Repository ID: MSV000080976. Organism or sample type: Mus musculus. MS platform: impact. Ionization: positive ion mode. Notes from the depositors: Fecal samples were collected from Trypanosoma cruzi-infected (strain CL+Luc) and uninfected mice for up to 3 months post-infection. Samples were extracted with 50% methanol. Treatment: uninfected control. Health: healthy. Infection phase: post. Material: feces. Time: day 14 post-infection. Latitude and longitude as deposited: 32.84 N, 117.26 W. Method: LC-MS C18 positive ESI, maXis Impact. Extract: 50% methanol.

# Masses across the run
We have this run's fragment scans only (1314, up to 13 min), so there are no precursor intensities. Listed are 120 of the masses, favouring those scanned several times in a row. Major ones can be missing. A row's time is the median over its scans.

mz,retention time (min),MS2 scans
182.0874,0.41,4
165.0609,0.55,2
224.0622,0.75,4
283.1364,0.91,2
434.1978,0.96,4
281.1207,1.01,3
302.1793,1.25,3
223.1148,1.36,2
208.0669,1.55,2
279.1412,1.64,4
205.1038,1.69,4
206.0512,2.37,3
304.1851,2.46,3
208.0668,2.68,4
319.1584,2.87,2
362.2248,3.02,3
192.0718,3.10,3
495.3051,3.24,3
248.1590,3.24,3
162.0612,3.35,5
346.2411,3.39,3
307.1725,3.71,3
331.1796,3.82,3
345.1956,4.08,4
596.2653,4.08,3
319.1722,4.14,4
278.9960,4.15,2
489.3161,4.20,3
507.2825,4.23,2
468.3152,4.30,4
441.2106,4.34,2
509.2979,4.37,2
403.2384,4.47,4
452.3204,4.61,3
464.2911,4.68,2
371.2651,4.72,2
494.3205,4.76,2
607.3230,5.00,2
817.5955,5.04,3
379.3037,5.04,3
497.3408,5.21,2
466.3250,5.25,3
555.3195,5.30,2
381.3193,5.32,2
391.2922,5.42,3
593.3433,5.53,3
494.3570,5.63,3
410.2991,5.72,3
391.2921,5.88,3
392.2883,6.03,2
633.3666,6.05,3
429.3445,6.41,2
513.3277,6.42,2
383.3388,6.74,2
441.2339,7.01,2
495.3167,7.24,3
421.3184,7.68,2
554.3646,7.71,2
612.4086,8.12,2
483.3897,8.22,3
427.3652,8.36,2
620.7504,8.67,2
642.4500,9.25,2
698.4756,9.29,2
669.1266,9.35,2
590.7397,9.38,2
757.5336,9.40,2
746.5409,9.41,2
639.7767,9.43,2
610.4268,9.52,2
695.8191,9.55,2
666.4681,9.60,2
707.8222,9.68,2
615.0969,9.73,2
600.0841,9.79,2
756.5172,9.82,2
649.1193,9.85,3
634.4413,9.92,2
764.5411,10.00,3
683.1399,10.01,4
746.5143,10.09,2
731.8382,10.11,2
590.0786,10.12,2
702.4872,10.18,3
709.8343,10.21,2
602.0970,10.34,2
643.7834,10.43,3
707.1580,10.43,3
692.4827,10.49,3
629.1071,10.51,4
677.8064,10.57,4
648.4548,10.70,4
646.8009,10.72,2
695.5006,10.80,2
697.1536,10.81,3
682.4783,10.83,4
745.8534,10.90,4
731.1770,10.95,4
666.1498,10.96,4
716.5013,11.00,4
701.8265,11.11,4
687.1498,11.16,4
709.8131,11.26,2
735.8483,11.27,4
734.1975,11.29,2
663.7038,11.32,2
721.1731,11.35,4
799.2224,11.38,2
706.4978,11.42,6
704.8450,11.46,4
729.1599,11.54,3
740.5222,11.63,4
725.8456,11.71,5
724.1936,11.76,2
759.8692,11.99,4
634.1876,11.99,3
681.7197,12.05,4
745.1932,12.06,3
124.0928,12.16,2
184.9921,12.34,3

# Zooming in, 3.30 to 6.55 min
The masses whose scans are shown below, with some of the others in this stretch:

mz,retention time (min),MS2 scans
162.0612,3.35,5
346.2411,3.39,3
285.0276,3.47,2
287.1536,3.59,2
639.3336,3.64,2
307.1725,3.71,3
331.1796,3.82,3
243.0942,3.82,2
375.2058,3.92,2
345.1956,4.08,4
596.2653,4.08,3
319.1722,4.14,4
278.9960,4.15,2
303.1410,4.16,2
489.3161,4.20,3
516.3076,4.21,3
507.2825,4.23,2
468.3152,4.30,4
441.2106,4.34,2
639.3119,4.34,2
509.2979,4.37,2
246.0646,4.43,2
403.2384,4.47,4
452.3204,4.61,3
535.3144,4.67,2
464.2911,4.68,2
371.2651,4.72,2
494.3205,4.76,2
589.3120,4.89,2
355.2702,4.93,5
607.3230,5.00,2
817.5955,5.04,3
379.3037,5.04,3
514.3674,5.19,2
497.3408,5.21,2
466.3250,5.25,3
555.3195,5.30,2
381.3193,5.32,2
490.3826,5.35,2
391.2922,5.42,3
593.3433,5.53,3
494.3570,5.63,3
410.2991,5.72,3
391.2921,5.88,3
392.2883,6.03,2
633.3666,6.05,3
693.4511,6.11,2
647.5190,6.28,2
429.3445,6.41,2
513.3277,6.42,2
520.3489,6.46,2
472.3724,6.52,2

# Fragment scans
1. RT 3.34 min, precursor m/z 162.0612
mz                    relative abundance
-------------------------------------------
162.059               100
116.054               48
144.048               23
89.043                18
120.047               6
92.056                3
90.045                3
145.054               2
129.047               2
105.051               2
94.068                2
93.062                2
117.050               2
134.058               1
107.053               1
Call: Ion C6H12NO2S+, likely [M+H]+ of C6H11NO2S; structure open.
Annotated peaks:
- m/z 89.043 C4H9S+ (C2H3NO2 lost)
- m/z 116.054 C5H10NS+ (CH2O2 lost)
- m/z 120.047 C4H10NOS+ (C2H2O lost)
- m/z 144.048 C6H10NOS+ (H2O lost)
- m/z 162.059 precursor

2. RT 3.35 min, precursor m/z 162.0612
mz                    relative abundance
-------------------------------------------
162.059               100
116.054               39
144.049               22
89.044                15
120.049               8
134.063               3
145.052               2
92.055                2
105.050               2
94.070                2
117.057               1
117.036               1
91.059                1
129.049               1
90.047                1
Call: Ion C6H12NO2S+, likely [M+H]+ of C6H11NO2S; structure open.
Annotated peaks:
- m/z 92.055 C3H10NS+ (C3H2O2 lost)
- m/z 116.054 C5H10NS+ (CH2O2 lost)
- m/z 120.049 C4H10NOS+ (C2H2O lost)
- m/z 134.063 C5H12NOS+ (CO lost)
- m/z 144.049 C6H10NOS+ (H2O lost)
- m/z 162.059 precursor

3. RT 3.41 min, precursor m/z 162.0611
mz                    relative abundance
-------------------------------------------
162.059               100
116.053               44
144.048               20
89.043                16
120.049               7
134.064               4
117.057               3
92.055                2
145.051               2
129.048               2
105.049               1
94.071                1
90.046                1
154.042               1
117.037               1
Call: Ion C6H12NO2S+, likely [M+H]+ of C6H11NO2S; structure open.
Annotated peaks:
- m/z 89.043 C4H9S+ (C2H3NO2 lost)
- m/z 92.055 C3H10NS+ (C3H2O2 lost)
- m/z 116.053 C5H10NS+ (CH2O2 lost)
- m/z 120.049 C4H10NOS+ (C2H2O lost)
- m/z 134.064 C5H12NOS+ (CO lost)
- m/z 144.048 C6H10NOS+ (H2O lost)
- m/z 162.059 precursor

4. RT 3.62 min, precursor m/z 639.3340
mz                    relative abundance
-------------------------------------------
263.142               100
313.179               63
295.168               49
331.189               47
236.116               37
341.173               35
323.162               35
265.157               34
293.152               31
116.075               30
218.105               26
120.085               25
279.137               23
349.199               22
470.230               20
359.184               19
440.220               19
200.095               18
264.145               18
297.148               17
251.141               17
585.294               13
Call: Ion formula probably C30H47N4O11+.
Chance of each structure for C30H46N4O11 [M+H]+:
- CC(C)CC(NC(=O)C(NCC(=O)C(O)C(O)C(O)CO)C(C)O)C(=O)NC(Cc1ccccc1)C(=O)N1CCCC1C(=O)O (in silico), p=14%
- other, p=86%
Annotated peaks:
- m/z 218.105 C9H16NO5+
- m/z 236.116 C9H18NO6+
- m/z 251.141 C13H19N2O3+
- m/z 263.142 C14H19N2O3+
- m/z 265.157 C14H21N2O3+
- m/z 279.137 C14H19N2O4+
- m/z 293.152 C15H21N2O4+
- m/z 295.168 C15H23N2O4+
- m/z 323.162 C16H23N2O5+
- m/z 341.173 C16H25N2O6+
- m/z 585.294 C30H41N4O8+ (3 H2O lost)

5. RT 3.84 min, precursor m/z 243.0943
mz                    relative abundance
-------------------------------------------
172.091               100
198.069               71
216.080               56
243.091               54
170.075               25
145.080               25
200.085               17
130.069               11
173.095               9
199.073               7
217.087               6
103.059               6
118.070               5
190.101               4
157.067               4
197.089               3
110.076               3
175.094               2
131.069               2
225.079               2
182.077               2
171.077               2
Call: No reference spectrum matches. Ranked ion formulas (unconfirmed): C9H15N4O2S+ 0.35.

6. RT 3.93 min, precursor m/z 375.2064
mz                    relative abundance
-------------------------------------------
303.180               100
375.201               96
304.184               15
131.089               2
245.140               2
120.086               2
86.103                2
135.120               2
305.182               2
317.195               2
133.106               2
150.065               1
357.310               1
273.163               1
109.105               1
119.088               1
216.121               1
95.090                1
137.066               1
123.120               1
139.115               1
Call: Ion formula probably C19H27N4O4+. A better scan would help confirm this.

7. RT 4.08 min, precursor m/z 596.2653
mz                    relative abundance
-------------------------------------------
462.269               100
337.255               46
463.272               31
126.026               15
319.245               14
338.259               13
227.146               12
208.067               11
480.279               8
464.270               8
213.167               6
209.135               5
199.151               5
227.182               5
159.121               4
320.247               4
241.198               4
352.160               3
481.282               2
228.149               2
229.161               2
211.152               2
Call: [M+H]+ of C26H45NO10S2; a weak lead is 3-Sulfocholyltaurine, CC(CCC(=O)NCCS(=O)(=O)O)C1CCC2C3C(O)CC4CC(OS(=O)(=O)O)CCC4(C)C3CC(O)C12C or something close to it. Class: Steroids and steroid derivatives.
Chance of each structure for C26H45NO10S2 [M+H]+:
- 3-Sulfocholyltaurine, CC(CCC(=O)NCCS(=O)(=O)O)C1CCC2C3C(O)CC4CC(OS(=O)(=O)O)CCC4(C)C3CC(O)C12C, p=40%
- CC(CCC(=O)NCCS(=O)(=O)O)C1CCC2C3C(OS(=O)(=O)O)CC4CC(O)CCC4(C)C3CC(O)C12C, p=13%
- CC(CCC(=O)NCCS(=O)(=O)O)C1CCC2C3C(OS(=O)(=O)O)C(O)C4CC(O)CCC4(C)C3CCC12C, p=6%
- other, p=41%
Annotated peaks:
- m/z 159.121 C9H19S+
- m/z 199.151 C12H23S+
- m/z 462.269 C22H40NO9+

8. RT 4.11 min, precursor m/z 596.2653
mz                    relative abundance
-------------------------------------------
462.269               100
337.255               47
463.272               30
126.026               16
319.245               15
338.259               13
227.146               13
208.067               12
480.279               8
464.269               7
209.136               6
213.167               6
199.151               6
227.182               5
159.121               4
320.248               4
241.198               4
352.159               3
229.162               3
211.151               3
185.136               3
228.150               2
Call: [M+H]+ of C26H45NO10S2; a weak lead is 3-Sulfocholyltaurine, CC(CCC(=O)NCCS(=O)(=O)O)C1CCC2C3C(O)CC4CC(OS(=O)(=O)O)CCC4(C)C3CC(O)C12C or something close to it. Class: Steroids and steroid derivatives.
Chance of each structure for C26H45NO10S2 [M+H]+:
- 3-Sulfocholyltaurine, CC(CCC(=O)NCCS(=O)(=O)O)C1CCC2C3C(O)CC4CC(OS(=O)(=O)O)CCC4(C)C3CC(O)C12C, p=40%
- CC(CCC(=O)NCCS(=O)(=O)O)C1CCC2C3C(OS(=O)(=O)O)CC4CC(O)CCC4(C)C3CC(O)C12C, p=13%
- CC(CCC(=O)NCCS(=O)(=O)O)C1CCC2C3C(OS(=O)(=O)O)C(O)C4CC(O)CCC4(C)C3CCC12C, p=6%
- other, p=41%
Annotated peaks:
- m/z 159.121 C9H19S+
- m/z 199.151 C12H23S+
- m/z 208.067 C7H14NO4S+
- m/z 209.136 C13H21S+
- m/z 213.167 C13H25S+

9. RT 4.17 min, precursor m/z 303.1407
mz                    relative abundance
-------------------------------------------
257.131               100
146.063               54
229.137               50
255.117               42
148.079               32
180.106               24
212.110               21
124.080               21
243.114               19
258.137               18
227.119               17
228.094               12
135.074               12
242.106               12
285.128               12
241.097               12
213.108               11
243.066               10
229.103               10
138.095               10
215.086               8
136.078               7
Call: Ion formula probably C13H23N2O4S+. A better scan would help confirm this.
Annotated peaks:
- m/z 146.063 C6H12NOS+
- m/z 148.079 C6H14NOS+
- m/z 180.106 C7H18NO2S+
- m/z 212.110 C11H18NOS+ (C2H5NO3 lost)
- m/z 213.108 C10H17N2OS+ (C3H6O3 lost)
- m/z 215.086 C9H15N2O2S+ (C4H8O2 lost)
- m/z 229.103 C10H17N2O2S+ (C3H6O2 lost)
- m/z 229.137 C11H21N2OS+ (C2H2O3 lost)
- m/z 255.117 C12H19N2O2S+ (CH4O2 lost)
- m/z 257.131 C12H21N2O2S+ (CH2O2 lost)
- m/z 285.128 C13H21N2O3S+ (H2O lost)

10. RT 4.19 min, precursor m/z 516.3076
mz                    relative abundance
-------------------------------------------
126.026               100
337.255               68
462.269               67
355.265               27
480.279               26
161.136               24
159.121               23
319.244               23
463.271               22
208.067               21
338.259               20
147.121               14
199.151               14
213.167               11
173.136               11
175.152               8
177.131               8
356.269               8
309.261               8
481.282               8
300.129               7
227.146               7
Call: Ion formula C26H46NO7S+; adduct and structure open. Class: Steroids and steroid derivatives.
Annotated peaks:
- m/z 147.121 C8H19S+
- m/z 159.121 C9H19S+
- m/z 161.136 C9H21S+
- m/z 173.136 C10H21S+
- m/z 175.152 C10H23S+
- m/z 177.131 C9H21OS+
- m/z 208.067 C7H14NO4S+
- m/z 300.129 C14H22NO4S+
- m/z 319.244 C24H31+
- m/z 355.265 C24H35O2+
- m/z 462.269 C26H40NO4S+ (3 H2O lost)
- m/z 480.279 C26H42NO5S+ (2 H2O lost)

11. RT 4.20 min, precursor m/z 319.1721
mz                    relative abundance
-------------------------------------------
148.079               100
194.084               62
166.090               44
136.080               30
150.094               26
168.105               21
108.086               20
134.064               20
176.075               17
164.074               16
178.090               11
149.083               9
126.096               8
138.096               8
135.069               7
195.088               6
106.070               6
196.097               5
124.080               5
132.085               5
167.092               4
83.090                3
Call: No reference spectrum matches. Ranked ion formulas (unconfirmed): C14H27N2O4S+ 0.20.

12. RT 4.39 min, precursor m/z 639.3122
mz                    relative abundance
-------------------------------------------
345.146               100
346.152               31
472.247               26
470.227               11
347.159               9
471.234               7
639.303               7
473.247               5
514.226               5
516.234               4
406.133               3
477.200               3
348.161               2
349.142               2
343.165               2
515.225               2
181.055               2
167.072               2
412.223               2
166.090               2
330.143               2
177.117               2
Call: Ion formula probably C33H43N4O9+.
Annotated peaks:
- m/z 345.146 C18H21N2O5+
- m/z 639.303 precursor

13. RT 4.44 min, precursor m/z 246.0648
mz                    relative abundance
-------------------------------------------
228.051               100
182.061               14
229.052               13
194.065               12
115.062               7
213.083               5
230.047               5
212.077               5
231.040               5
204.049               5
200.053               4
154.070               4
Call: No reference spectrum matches. No confident formula.

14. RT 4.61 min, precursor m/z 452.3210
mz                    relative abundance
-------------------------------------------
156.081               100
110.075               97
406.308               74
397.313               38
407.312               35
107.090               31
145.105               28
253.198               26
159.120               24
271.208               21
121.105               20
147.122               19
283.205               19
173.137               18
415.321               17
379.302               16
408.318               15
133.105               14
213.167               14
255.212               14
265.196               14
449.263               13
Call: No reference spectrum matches. No confident formula.

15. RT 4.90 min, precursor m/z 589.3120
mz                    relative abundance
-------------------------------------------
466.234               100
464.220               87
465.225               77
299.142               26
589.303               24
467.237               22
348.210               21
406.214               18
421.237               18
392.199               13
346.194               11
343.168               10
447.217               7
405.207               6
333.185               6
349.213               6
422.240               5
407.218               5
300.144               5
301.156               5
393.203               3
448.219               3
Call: Ion C33H41N4O6+, likely [M+H]+ of C33H40N4O6; structure open. Class: Tetrapyrroles and derivatives.
Chance of each structure for C33H40N4O6 [M+H]+:
- CC=C1C(=CC2=NC(=Cc3[nH]c(CC4NC(=O)C(CC)=C4C)c(C)c3CCC(=O)O)C(CCC(=O)O)=C2C)NC(=O)C1C (in silico), p=13%
- other, p=87%
Annotated peaks:
- m/z 299.142 C17H19N2O3+
- m/z 301.156 C17H21N2O3+
- m/z 343.168 C19H23N2O4+
- m/z 346.194 C22H24N3O+
- m/z 348.210 C22H26N3O+
- m/z 392.199 C23H26N3O3+
- m/z 406.214 C24H28N3O3+
- m/z 447.217 C28H31O5+
- m/z 464.220 C26H30N3O5+
- m/z 466.234 C26H32N3O5+
- m/z 589.303 precursor

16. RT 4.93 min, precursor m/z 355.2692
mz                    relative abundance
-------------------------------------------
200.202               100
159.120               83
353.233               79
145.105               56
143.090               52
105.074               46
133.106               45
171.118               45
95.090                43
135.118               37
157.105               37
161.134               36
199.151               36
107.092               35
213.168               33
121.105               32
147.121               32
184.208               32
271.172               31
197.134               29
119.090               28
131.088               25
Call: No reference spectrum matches. No confident formula.

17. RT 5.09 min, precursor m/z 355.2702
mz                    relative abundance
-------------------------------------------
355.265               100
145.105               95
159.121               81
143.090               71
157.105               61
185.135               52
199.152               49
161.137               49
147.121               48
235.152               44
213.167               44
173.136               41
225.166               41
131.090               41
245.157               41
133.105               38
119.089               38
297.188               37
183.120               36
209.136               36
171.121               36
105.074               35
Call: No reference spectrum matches. Ranked ion formulas (unconfirmed): C21H39O2S+ 0.68. Under C21H39O2S+: assigned ions: 297.188 C17H29O2S+, 245.157 C13H25O2S+, 213.167 C13H25S+, 209.136 C13H21S+, 199.152 C12H23S+, 185.135 C11H21S+, 183.120 C11H19S+, 173.136 C10H21S+, 171.121 C10H19S+, 161.137 C9H21S+, 159.121 C9H19S+, 157.105 C9H17S+, 147.121 C8H19S+, 145.105 C8H17S+, 143.090 C8H15S+, 133.105 C7H17S+, 131.090 C7H15S+, 119.089 C6H15S+, 105.074 C5H13S+.

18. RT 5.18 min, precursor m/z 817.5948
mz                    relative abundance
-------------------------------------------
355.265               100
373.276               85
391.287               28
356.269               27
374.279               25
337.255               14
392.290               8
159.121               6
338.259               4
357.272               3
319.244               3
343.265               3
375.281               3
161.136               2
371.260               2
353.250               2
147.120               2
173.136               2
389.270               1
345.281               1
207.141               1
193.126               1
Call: Ion formula probably C48H81O10+. A better scan would help confirm this.
Annotated peaks:
- m/z 337.255 C24H33O+
- m/z 355.265 C24H35O2+
- m/z 373.276 C24H37O3+
- m/z 391.287 C24H39O4+

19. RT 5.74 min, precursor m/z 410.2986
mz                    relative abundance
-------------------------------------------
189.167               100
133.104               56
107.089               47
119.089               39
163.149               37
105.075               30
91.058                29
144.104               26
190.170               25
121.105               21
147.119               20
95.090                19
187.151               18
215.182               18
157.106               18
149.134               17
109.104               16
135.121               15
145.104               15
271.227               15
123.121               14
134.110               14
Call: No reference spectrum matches. No confident formula.

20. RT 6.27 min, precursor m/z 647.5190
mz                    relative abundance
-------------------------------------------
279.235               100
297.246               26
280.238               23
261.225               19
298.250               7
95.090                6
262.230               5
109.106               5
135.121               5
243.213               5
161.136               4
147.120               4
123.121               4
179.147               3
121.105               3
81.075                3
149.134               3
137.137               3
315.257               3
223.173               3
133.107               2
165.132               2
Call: Ion formula probably C36H71O9+.
Annotated peaks:
- m/z 243.213 C18H27+
- m/z 261.225 C18H29O+
- m/z 279.235 C18H31O2+
- m/z 297.246 C18H33O3+

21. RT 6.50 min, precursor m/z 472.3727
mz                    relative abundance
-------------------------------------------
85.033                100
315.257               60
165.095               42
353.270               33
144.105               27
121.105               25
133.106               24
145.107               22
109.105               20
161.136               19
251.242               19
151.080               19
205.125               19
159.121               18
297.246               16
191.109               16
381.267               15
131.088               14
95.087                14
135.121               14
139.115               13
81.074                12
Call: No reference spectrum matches. No confident formula.

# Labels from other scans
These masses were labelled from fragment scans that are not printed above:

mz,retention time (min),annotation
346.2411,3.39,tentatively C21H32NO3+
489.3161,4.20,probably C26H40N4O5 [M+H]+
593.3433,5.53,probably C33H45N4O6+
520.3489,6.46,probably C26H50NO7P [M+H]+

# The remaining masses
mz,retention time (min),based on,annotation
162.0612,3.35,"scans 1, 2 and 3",probably C6H11NO2S [M+H]+
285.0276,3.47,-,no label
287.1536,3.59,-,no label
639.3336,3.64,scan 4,tentatively C30H47N4O11+
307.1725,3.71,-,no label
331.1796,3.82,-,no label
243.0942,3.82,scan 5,no label
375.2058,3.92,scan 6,tentatively C19H27N4O4+
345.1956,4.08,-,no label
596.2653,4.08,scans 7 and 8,"tentatively 3-Sulfocholyltaurine or an isomer, C26H45NO10S2 [M+H]+"
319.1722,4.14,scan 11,no label
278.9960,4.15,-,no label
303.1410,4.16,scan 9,tentatively C13H23N2O4S+
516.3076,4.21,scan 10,C26H46NO7S+
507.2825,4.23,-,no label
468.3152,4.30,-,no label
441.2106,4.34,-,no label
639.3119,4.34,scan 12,tentatively C33H43N4O9+
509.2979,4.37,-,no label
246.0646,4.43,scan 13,no label
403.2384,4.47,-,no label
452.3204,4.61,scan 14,no label
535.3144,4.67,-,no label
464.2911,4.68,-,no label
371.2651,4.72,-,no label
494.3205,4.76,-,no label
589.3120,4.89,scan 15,probably C33H40N4O6 [M+H]+
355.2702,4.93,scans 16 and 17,no label
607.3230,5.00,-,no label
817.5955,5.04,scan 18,tentatively C48H81O10+
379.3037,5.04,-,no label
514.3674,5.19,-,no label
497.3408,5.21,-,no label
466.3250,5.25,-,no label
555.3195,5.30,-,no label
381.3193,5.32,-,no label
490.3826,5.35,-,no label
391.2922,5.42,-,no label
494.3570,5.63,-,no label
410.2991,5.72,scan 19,no label
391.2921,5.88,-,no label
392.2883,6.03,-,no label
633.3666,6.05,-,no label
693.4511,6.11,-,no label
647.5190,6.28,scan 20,tentatively C36H71O9+
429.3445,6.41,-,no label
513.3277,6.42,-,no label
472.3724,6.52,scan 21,no label